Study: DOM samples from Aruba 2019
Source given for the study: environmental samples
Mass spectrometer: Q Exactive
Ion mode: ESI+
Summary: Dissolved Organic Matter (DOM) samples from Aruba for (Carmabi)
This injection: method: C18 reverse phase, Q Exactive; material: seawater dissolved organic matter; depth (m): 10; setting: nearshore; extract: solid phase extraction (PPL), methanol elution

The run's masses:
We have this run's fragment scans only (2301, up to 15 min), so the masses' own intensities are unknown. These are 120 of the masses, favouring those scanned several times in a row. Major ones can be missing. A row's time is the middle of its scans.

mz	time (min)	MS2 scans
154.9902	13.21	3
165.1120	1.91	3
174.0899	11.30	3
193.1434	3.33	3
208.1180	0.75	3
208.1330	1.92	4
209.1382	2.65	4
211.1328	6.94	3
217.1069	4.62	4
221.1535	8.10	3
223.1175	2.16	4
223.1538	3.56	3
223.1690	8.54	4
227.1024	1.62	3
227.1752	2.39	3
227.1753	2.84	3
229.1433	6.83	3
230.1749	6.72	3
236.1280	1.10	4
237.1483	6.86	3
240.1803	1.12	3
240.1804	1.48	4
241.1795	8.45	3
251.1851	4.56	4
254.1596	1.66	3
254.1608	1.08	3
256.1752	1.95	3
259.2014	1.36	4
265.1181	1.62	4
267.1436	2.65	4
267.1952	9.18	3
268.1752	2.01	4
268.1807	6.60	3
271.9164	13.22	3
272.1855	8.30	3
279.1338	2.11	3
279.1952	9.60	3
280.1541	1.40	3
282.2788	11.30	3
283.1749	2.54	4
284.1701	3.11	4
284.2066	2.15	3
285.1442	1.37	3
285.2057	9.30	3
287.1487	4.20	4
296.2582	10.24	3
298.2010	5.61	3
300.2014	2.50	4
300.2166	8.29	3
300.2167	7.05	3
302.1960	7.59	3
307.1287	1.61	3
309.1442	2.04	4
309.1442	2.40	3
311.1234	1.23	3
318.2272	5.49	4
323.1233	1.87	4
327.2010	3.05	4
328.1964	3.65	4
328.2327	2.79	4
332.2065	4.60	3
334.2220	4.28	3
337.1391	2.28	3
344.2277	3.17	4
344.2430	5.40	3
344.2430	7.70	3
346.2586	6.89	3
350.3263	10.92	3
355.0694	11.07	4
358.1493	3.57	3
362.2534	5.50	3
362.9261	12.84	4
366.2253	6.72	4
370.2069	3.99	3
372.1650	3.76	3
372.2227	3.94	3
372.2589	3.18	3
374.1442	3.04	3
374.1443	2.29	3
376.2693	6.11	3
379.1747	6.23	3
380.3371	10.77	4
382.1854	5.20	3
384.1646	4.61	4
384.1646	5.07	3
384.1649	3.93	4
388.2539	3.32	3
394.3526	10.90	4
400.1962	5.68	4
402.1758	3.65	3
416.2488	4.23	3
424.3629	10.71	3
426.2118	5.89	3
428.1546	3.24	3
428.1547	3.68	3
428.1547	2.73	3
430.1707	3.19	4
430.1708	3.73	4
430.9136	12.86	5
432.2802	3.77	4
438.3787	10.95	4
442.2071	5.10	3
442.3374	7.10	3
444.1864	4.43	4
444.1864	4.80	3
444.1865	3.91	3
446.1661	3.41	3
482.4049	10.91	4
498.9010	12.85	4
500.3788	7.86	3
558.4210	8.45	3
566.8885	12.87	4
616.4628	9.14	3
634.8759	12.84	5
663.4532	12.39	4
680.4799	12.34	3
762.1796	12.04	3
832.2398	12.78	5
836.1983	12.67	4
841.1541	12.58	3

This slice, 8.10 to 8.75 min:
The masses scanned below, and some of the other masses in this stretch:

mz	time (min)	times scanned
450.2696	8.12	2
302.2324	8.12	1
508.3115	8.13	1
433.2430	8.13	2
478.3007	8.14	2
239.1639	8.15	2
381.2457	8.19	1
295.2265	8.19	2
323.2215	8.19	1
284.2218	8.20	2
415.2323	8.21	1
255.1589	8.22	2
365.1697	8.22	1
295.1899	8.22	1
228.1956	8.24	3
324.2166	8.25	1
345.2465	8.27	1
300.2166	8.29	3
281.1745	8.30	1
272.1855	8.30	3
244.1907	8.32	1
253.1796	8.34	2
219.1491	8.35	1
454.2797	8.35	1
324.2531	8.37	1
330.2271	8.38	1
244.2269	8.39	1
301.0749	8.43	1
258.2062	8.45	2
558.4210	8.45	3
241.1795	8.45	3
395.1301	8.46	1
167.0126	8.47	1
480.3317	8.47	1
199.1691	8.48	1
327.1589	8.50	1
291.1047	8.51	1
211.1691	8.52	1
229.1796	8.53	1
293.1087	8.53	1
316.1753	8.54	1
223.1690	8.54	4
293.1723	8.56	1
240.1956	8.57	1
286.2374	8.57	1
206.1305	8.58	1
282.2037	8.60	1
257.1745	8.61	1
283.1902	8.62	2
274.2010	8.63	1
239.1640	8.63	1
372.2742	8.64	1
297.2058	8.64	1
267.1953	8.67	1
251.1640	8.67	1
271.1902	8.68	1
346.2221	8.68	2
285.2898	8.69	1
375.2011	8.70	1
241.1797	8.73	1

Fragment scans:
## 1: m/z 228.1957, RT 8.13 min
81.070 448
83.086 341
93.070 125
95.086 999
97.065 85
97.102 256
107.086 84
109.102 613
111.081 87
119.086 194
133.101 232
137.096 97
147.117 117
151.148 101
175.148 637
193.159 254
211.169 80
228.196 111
Composition C13H26NO2+; not identified further. Class: Fatty Acyls.
Peaks:
- 228.196: C13H26NO2+ precursor
- 211.169: C13H23O2+ (loss of NH3)
- 193.159: C13H21O+ (loss of H2O + NH3)
- 175.148: C13H19+ (loss of 2 H2O + NH3)
- 151.148: C11H19+ (loss of C2H7NO2)
- 147.117: C11H15+
- 133.101: C10H13+
- 119.086: C9H11+
- 111.081: C7H11O+
- 109.102: C8H13+
- 107.086: C8H11+
- 97.102: C7H13+
- 97.065: C6H9O+
- 95.086: C7H11+
- 93.070: C7H9+
- 83.086: C6H11+
- 81.070: C6H9+

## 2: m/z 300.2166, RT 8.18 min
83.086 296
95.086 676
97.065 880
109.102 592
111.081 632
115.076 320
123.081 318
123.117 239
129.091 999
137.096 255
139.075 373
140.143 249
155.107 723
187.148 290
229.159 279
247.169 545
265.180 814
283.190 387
Composition C16H30NO4+; not identified further.
Peaks:
- 283.190: C16H27O4+ (loss of NH3)
- 265.180: C16H25O3+ (loss of H2O + NH3)
- 247.169: C16H23O2+ (loss of 2 H2O + NH3)
- 229.159: C16H21O+
- 187.148: C14H19+
- 155.107: C9H15O2+
- 139.075: C8H11O2+
- 137.096: C9H13O+
- 129.091: C7H13O2+
- 123.117: C9H15+
- 123.081: C8H11O+
- 115.076: C6H11O2+
- 111.081: C7H11O+
- 109.102: C8H13+
- 97.065: C6H9O+
- 95.086: C7H11+
- 83.086: C6H11+

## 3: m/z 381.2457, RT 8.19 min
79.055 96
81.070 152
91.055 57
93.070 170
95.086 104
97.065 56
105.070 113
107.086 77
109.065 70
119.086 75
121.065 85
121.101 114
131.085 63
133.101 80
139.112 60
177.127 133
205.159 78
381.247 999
The ion is best explained as C22H37O3S+.
Peaks:
- 381.247: C22H37O3S+ precursor
- 205.159: C14H21O+
- 177.127: C12H17O+
- 139.112: C9H15O+
- 133.101: C10H13+
- 131.085: C10H11+
- 121.101: C9H13+
- 121.065: C8H9O+
- 119.086: C9H11+
- 109.065: C7H9O+
- 107.086: C8H11+
- 105.070: C8H9+
- 97.065: C6H9O+
- 95.086: C7H11+
- 93.070: C7H9+
- 91.055: C7H7+
- 81.070: C6H9+
- 79.055: C6H7+

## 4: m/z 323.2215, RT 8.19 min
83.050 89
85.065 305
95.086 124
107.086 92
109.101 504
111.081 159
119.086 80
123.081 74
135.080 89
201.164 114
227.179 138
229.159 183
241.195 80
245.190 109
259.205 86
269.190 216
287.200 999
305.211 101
Composition C19H31O4+; not identified further.
Peaks:
- 305.211: C19H29O3+ (loss of H2O)
- 287.200: C19H27O2+ (loss of 2 H2O)
- 269.190: C19H25O+ (loss of 3 H2O)
- 259.205: C18H27O+ (loss of CH2O2 + H2O)
- 245.190: C17H25O+ (loss of C2H6O3)
- 241.195: C18H25+
- 229.159: C16H21O+
- 227.179: C17H23+
- 201.164: C15H21+
- 135.080: C9H11O+
- 123.081: C8H11O+
- 119.086: C9H11+
- 111.081: C7H11O+
- 109.101: C8H13+
- 107.086: C8H11+
- 95.086: C7H11+
- 85.065: C5H9O+
- 83.050: C5H7O+

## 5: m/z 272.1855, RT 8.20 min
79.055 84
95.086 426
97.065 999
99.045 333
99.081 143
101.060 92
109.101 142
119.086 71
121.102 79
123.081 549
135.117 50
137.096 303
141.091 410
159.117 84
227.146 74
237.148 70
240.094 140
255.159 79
Composition C14H26NO4+; not identified further.
Peaks:
- 255.159: C14H23O4+ (loss of NH3)
- 237.148: C14H21O3+ (loss of H2O + NH3)
- 159.117: C12H15+
- 141.091: C8H13O2+
- 137.096: C9H13O+
- 135.117: C10H15+
- 123.081: C8H11O+
- 121.102: C9H13+
- 119.086: C9H11+
- 109.101: C8H13+
- 101.060: C5H9O2+
- 99.081: C6H11O+
- 99.045: C5H7O2+
- 97.065: C6H9O+
- 95.086: C7H11+
- 79.055: C6H7+

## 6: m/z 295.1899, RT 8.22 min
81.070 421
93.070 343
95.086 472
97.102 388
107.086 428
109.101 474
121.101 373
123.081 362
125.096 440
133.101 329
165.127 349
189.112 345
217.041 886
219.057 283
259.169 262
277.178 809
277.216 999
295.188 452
Composition C17H27O4+; not identified further.
Peaks:
- 295.188: C17H27O4+ precursor
- 259.169: C17H23O2+ (loss of 2 H2O)
- 189.112: C9H17O4+
- 165.127: C11H17O+
- 133.101: C10H13+
- 125.096: C8H13O+
- 123.081: C8H11O+
- 121.101: C9H13+
- 109.101: C8H13+
- 107.086: C8H11+
- 97.102: C7H13+
- 95.086: C7H11+
- 93.070: C7H9+
- 81.070: C6H9+

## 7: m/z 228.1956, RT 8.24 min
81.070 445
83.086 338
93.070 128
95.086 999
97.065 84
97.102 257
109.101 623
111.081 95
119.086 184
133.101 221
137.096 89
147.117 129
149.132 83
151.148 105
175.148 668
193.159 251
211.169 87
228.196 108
Composition C13H26NO2+; not identified further. Class: Fatty Acyls.
Peaks:
- 228.196: C13H26NO2+ precursor
- 211.169: C13H23O2+ (loss of NH3)
- 193.159: C13H21O+ (loss of H2O + NH3)
- 175.148: C13H19+ (loss of 2 H2O + NH3)
- 151.148: C11H19+ (loss of C2H7NO2)
- 149.132: C11H17+
- 147.117: C11H15+
- 133.101: C10H13+
- 119.086: C9H11+
- 111.081: C7H11O+
- 109.101: C8H13+
- 97.102: C7H13+
- 97.065: C6H9O+
- 95.086: C7H11+
- 93.070: C7H9+
- 83.086: C6H11+
- 81.070: C6H9+

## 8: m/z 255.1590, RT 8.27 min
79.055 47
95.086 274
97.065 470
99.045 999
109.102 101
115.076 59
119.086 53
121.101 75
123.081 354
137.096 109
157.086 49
Composition C14H23O4+; not identified further.
Peaks:
- 157.086: C8H13O3+ (loss of C6H10O)
- 137.096: C9H13O+
- 123.081: C8H11O+
- 121.101: C9H13+
- 119.086: C9H11+
- 115.076: C6H11O2+
- 109.102: C8H13+
- 99.045: C5H7O2+
- 97.065: C6H9O+
- 95.086: C7H11+
- 79.055: C6H7+

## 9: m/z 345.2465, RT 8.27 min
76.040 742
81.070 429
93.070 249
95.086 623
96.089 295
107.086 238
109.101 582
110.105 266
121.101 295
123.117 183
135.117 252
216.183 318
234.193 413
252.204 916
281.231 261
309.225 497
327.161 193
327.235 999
Neutral losses: 2 H2O to 309.225, CH2O2 + H2O to 281.231. Small ions: 135.117 C10H15+, 123.117 C9H15+, 121.101 C9H13+, 109.101 C8H13+, 107.086 C8H11+, 95.086 C7H11+, 93.070 C7H9+, 81.070 C6H9+.

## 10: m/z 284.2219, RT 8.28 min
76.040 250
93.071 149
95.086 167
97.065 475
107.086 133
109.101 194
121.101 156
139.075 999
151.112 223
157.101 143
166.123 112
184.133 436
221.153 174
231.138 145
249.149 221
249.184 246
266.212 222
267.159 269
Composition C16H30NO3+; not identified further.
Peaks:
- 266.212: C16H28NO2+ (loss of H2O)
- 249.184: C16H25O2+ (loss of H2O + NH3)
- 184.133: C10H18NO2+
- 166.123: C10H16NO+
- 151.112: C10H15O+
- 139.075: C8H11O2+
- 121.101: C9H13+
- 109.101: C8H13+
- 107.086: C8H11+
- 97.065: C6H9O+
- 95.086: C7H11+
- 93.071: C7H9+
- 76.040: C2H6NO2+

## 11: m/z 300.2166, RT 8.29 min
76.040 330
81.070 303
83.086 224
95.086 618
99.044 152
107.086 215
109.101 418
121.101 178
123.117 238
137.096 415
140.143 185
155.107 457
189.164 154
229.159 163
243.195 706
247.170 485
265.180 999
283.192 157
Composition C16H30NO4+; not identified further. Class: Carboxylic acids and derivatives.
Peaks:
- 283.192: C16H27O4+ (loss of NH3)
- 265.180: C16H25O3+ (loss of H2O + NH3)
- 247.170: C16H23O2+ (loss of 2 H2O + NH3)
- 243.195: C14H27O3+ (loss of C2H3NO)
- 229.159: C16H21O+
- 189.164: C14H21+
- 155.107: C9H15O2+
- 140.143: C9H18N+
- 137.096: C9H13O+
- 123.117: C9H15+
- 121.101: C9H13+
- 109.101: C8H13+
- 107.086: C8H11+
- 99.044: C5H7O2+
- 95.086: C7H11+
- 83.086: C6H11+
- 81.070: C6H9+
- 76.040: C2H6NO2+

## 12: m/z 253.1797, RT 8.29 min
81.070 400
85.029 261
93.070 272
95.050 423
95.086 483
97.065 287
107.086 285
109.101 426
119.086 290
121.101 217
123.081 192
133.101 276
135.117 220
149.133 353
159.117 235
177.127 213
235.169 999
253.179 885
Ion C15H25O3+, likely [M+H]+ of C15H24O3; structure open.
Peaks:
- 253.179: C15H25O3+ precursor
- 235.169: C15H23O2+ (loss of H2O)
- 177.127: C12H17O+ (loss of C3H8O2)
- 159.117: C12H15+
- 149.133: C11H17+
- 135.117: C10H15+
- 133.101: C10H13+
- 123.081: C8H11O+
- 121.101: C9H13+
- 119.086: C9H11+
- 109.101: C8H13+
- 107.086: C8H11+
- 97.065: C6H9O+
- 95.086: C7H11+
- 95.050: C6H7O+
- 93.070: C7H9+
- 85.029: C4H5O2+
- 81.070: C6H9+

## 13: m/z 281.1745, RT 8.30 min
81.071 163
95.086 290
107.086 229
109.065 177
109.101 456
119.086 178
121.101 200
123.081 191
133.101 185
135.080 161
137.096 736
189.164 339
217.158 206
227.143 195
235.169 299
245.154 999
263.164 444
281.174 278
Composition C16H25O4+; not identified further.
Peaks:
- 281.174: C16H25O4+ precursor
- 263.164: C16H23O3+ (loss of H2O)
- 245.154: C16H21O2+ (loss of 2 H2O)
- 235.169: C15H23O2+ (loss of CH2O2)
- 227.143: C16H19O+ (loss of 3 H2O)
- 217.158: C15H21O+ (loss of CH2O2 + H2O)
- 189.164: C14H21+ (loss of C2H4O4)
- 137.096: C9H13O+
- 135.080: C9H11O+
- 133.101: C10H13+
- 123.081: C8H11O+
- 121.101: C9H13+
- 119.086: C9H11+
- 109.101: C8H13+
- 109.065: C7H9O+
- 107.086: C8H11+
- 95.086: C7H11+
- 81.071: C6H9+

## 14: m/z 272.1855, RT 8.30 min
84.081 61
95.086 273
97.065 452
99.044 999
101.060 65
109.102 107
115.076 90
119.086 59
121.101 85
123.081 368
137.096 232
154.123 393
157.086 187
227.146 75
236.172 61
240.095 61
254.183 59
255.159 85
Composition C14H26NO4+; not identified further.
Peaks:
- 255.159: C14H23O4+ (loss of NH3)
- 157.086: C8H13O3+
- 154.123: C9H16NO+
- 137.096: C9H13O+
- 123.081: C8H11O+
- 121.101: C9H13+
- 119.086: C9H11+
- 115.076: C6H11O2+
- 109.102: C8H13+
- 101.060: C5H9O2+
- 99.044: C5H7O2+
- 97.065: C6H9O+
- 95.086: C7H11+

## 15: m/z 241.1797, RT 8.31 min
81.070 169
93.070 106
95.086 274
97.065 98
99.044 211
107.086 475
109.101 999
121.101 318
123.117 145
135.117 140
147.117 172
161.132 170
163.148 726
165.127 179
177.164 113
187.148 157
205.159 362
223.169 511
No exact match. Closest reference: 7-methylidene-10-oxo-4-propan-2-ylundec-5-enoic acid, C=C(C=CC(CCC(=O)O)C(C)C)CCC(C)=O ([M+H]+ 253.1798), shifted by -12.0000 (-C). Ion C14H25O3+, neutral C14H24O3. The scaffold is a hypothesis.
Peaks:
- 223.169: C14H23O2+ (loss of H2O)
- 205.159: C14H21O+ (loss of 2 H2O)
- 187.148: C14H19+ (loss of 3 H2O)
- 177.164: C13H21+ (loss of CH2O2 + H2O)
- 165.127: C11H17O+ (loss of C3H8O2)
- 163.148: C12H19+ (loss of C2H6O3)
- 161.132: C12H17+
- 147.117: C11H15+
- 135.117: C10H15+
- 123.117: C9H15+
- 121.101: C9H13+
- 109.101: C8H13+
- 107.086: C8H11+
- 99.044: C5H7O2+
- 97.065: C6H9O+
- 95.086: C7H11+
- 93.070: C7H9+
- 81.070: C6H9+

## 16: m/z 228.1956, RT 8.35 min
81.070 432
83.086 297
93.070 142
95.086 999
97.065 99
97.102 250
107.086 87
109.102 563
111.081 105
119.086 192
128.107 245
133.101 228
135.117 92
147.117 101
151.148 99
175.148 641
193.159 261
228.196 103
Composition C13H26NO2+; not identified further. Class: Fatty Acyls.
Peaks:
- 228.196: C13H26NO2+ precursor
- 193.159: C13H21O+ (loss of H2O + NH3)
- 175.148: C13H19+ (loss of 2 H2O + NH3)
- 151.148: C11H19+ (loss of C2H7NO2)
- 147.117: C11H15+
- 135.117: C10H15+
- 133.101: C10H13+
- 128.107: C7H14NO+
- 119.086: C9H11+
- 111.081: C7H11O+
- 109.102: C8H13+
- 107.086: C8H11+
- 97.102: C7H13+
- 97.065: C6H9O+
- 95.086: C7H11+
- 93.070: C7H9+
- 83.086: C6H11+
- 81.070: C6H9+

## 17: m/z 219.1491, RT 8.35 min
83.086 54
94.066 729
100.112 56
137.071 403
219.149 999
Composition C13H19N2O+; not identified further. Class: Benzene and substituted derivatives.
Peaks:
- 219.149: C13H19N2O+ precursor
- 137.071: C7H9N2O+ (loss of C6H10)
- 100.112: C6H14N+
- 94.066: C6H8N+
- 83.086: C6H11+

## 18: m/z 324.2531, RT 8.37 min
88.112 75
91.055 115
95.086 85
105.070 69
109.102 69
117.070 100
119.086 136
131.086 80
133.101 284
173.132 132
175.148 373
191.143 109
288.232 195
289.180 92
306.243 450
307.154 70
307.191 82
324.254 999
Ion C19H34NO3+, likely [M+H]+ of C19H33NO3; structure open.
Peaks:
- 324.254: C19H34NO3+ precursor
- 306.243: C19H32NO2+ (loss of H2O)
- 288.232: C19H30NO+ (loss of 2 H2O)
- 191.143: C13H19O+
- 175.148: C13H19+
- 173.132: C13H17+
- 133.101: C10H13+
- 131.086: C10H11+
- 119.086: C9H11+
- 117.070: C9H9+
- 109.102: C8H13+
- 105.070: C8H9+
- 95.086: C7H11+
- 91.055: C7H7+
- 88.112: C5H14N+

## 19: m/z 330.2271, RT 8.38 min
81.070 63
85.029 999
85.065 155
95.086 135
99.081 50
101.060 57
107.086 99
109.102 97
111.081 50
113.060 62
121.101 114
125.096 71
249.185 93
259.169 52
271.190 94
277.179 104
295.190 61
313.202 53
Level 3: CAR 10:1;O | C17H31NO5 | [M+H]+.
Peaks:
- 313.202: C17H29O5+ (loss of NH3)
- 271.190: C15H27O4+ (loss of C2H5NO)
- 249.185: C16H25O2+
- 125.096: C8H13O+
- 121.101: C9H13+
- 113.060: C6H9O2+
- 111.081: C7H11O+
- 109.102: C8H13+
- 107.086: C8H11+
- 101.060: C5H9O2+
- 99.081: C6H11O+
- 95.086: C7H11+
- 85.065: C5H9O+
- 85.029: C4H5O2+
- 81.070: C6H9+

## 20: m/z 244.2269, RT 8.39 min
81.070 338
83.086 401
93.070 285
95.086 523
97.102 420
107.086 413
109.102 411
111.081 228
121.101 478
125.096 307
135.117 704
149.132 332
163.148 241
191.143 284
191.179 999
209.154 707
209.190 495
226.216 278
Composition C14H30NO2+; not identified further.
Peaks:
- 226.216: C14H28NO+ (loss of H2O)
- 209.190: C14H25O+ (loss of H2O + NH3)
- 191.179: C14H23+ (loss of 2 H2O + NH3)
- 163.148: C12H19+
- 149.132: C11H17+
- 125.096: C8H13O+
- 121.101: C9H13+
- 111.081: C7H11O+
- 109.102: C8H13+
- 107.086: C8H11+
- 97.102: C7H13+
- 95.086: C7H11+
- 93.070: C7H9+
- 83.086: C6H11+
- 81.070: C6H9+

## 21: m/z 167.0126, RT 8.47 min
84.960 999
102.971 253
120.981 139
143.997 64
Reads as inorganic or metal-containing ion.

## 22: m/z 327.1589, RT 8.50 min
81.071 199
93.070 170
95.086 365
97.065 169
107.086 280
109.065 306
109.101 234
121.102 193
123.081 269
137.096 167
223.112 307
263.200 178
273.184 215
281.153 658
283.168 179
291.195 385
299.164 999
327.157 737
Neutral losses: CO to 299.164, CH2O2 to 281.153. Small ions: 137.096 C9H13O+, 123.081 C8H11O+, 109.101 C8H13+, 109.065 C7H9O+, 107.086 C8H11+, 97.065 C6H9O+, 95.086 C7H11+, 93.070 C7H9+.

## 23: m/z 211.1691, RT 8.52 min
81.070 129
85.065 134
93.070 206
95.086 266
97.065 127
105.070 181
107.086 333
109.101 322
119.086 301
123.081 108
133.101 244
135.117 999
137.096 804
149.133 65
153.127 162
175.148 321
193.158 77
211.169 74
Ion C13H23O2+, likely [M+H]+ of C13H22O2; structure open.
Peaks:
- 211.169: C13H23O2+ precursor
- 193.158: C13H21O+ (loss of H2O)
- 175.148: C13H19+ (loss of 2 H2O)
- 153.127: C10H17O+ (loss of C3H6O)
- 149.133: C11H17+ (loss of C2H6O2)
- 137.096: C9H13O+ (loss of C4H10O)
- 135.117: C10H15+ (loss of C3H8O2)
- 133.101: C10H13+
- 123.081: C8H11O+ (loss of C5H12O)
- 109.101: C8H13+
- 107.086: C8H11+
- 105.070: C8H9+
- 97.065: C6H9O+
- 95.086: C7H11+
- 93.070: C7H9+
- 85.065: C5H9O+
- 81.070: C6H9+

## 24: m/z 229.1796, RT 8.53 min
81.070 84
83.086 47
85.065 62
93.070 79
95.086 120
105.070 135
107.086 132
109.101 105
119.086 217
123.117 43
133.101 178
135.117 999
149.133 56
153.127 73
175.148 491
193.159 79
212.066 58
Ion C13H25O3+, likely [M+H]+ of C13H24O3; structure open.
Peaks:
- 193.159: C13H21O+ (loss of 2 H2O)
- 175.148: C13H19+ (loss of 3 H2O)
- 153.127: C10H17O+ (loss of C3H8O2)
- 149.133: C11H17+
- 135.117: C10H15+
- 133.101: C10H13+
- 123.117: C9H15+
- 119.086: C9H11+
- 109.101: C8H13+
- 107.086: C8H11+
- 105.070: C8H9+
- 95.086: C7H11+
- 93.070: C7H9+
- 85.065: C5H9O+
- 83.086: C6H11+
- 81.070: C6H9+

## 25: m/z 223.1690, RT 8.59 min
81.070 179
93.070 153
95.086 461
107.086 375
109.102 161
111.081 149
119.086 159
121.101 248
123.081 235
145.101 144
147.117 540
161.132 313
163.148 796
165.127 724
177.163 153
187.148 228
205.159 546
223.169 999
This mass peaks at the same time as that of scan 15, and together they fit one molecule, C14H24O3, as [M+H]+ there and [M+H-H2O]+ here. The ion is then C14H23O2+.
Peaks:
- 223.169: C14H23O2+ precursor
- 205.159: C14H21O+ (loss of H2O)
- 187.148: C14H19+ (loss of 2 H2O)
- 177.163: C13H21+ (loss of CH2O2)
- 165.127: C11H17O+ (loss of C3H6O)
- 163.148: C12H19+ (loss of C2H4O2)
- 161.132: C12H17+ (loss of C2H6O2)
- 147.117: C11H15+ (loss of C3H8O2)
- 145.101: C11H13+
- 123.081: C8H11O+
- 121.101: C9H13+
- 119.086: C9H11+
- 111.081: C7H11O+
- 109.102: C8H13+
- 107.086: C8H11+
- 95.086: C7H11+
- 93.070: C7H9+
- 81.070: C6H9+

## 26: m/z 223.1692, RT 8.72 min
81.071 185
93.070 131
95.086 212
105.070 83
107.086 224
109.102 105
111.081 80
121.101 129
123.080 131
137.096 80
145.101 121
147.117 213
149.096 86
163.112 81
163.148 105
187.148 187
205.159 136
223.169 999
This mass peaks at the same time as that of scan 15, and together they fit one molecule, C14H24O3, as [M+H]+ there and [M+H-H2O]+ here. The ion is then C14H23O2+.
Peaks:
- 223.169: C14H23O2+ precursor
- 205.159: C14H21O+ (loss of H2O)
- 187.148: C14H19+ (loss of 2 H2O)
- 163.148: C12H19+ (loss of C2H4O2)
- 163.112: C11H15O+ (loss of C3H8O)
- 149.096: C10H13O+ (loss of C4H10O)
- 147.117: C11H15+ (loss of C3H8O2)
- 145.101: C11H13+
- 137.096: C9H13O+ (loss of C5H10O)
- 123.080: C8H11O+
- 121.101: C9H13+
- 111.081: C7H11O+
- 109.102: C8H13+
- 107.086: C8H11+
- 105.070: C8H9+
- 95.086: C7H11+
- 93.070: C7H9+
- 81.071: C6H9+

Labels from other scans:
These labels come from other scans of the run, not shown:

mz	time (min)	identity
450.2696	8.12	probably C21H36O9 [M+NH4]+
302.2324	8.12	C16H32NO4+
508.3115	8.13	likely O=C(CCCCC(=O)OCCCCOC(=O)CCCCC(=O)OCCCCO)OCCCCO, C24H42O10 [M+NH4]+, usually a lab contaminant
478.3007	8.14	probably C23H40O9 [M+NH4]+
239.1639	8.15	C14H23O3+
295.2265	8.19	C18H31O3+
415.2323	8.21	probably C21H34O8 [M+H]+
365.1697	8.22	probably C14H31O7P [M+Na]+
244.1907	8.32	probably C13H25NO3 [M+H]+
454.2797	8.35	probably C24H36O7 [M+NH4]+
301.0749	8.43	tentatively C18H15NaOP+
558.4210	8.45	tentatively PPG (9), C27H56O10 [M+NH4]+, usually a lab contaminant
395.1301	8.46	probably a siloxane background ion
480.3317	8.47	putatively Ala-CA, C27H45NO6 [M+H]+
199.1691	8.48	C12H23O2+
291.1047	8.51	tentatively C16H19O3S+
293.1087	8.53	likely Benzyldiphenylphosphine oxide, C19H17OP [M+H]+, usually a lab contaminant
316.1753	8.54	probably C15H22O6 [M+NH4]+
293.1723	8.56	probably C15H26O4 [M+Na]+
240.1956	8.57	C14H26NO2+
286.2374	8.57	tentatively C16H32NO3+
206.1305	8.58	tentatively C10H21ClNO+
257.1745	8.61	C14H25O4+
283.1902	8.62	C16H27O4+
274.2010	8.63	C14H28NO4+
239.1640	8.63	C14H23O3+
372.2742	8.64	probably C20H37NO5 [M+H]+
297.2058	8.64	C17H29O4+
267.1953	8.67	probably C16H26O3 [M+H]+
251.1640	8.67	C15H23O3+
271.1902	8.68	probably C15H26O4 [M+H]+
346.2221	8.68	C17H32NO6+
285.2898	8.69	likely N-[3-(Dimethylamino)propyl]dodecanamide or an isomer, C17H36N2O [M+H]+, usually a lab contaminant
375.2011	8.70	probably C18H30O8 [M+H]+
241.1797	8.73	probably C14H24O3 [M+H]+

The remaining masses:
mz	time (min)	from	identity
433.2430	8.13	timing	probably [M+H]+ of the molecule that gives 450.2696 (C21H36O9)
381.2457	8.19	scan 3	C22H37O3S+
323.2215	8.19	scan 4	C19H31O4+
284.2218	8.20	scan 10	C16H30NO3+
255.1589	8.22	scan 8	C14H23O4+
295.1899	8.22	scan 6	C17H27O4+
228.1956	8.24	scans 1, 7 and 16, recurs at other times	C13H26NO2+ (perhaps background, or a peak's tail)
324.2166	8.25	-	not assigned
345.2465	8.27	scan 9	not assigned
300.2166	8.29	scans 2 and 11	C16H30NO4+
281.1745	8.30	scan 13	C16H25O4+
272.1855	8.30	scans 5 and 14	C14H26NO4+
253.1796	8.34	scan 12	probably C15H24O3 [M+H]+
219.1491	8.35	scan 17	C13H19N2O+
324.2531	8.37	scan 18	probably C19H33NO3 [M+H]+
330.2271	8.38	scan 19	CAR 10:1;O, C17H31NO5 [M+H]+
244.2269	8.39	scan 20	C14H30NO2+
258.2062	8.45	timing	probably [M+NH4]+ of the molecule that gives 241.1795 (C14H24O3)
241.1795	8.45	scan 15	probably C14H24O3 [M+H]+
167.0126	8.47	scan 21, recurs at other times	probably an inorganic or metal-containing ion (perhaps background, or a peak's tail)
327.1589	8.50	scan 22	not assigned
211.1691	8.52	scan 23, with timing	probably [M+H-H2O]+ of the molecule that gives 229.1796 (C13H24O3)
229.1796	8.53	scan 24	probably C13H24O3 [M+H]+
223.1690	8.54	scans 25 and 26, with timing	probably [M+H-H2O]+ of the molecule that gives 241.1795 (C14H24O3)
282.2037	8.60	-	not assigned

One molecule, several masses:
- At 8.12 min, 2 masses probably come from one molecule, C21H36O9: 450.2696 [M+NH4]+ and 433.2430 [M+H]+.
- At 8.45 min, 3 masses probably come from one molecule, C14H24O3: 241.1795 [M+H]+, 258.2062 [M+NH4]+ and 223.1690 [M+H-H2O]+.
- At 8.53 min, 2 masses probably come from one molecule, C13H24O3: 229.1796 [M+H]+ and 211.1691 [M+H-H2O]+.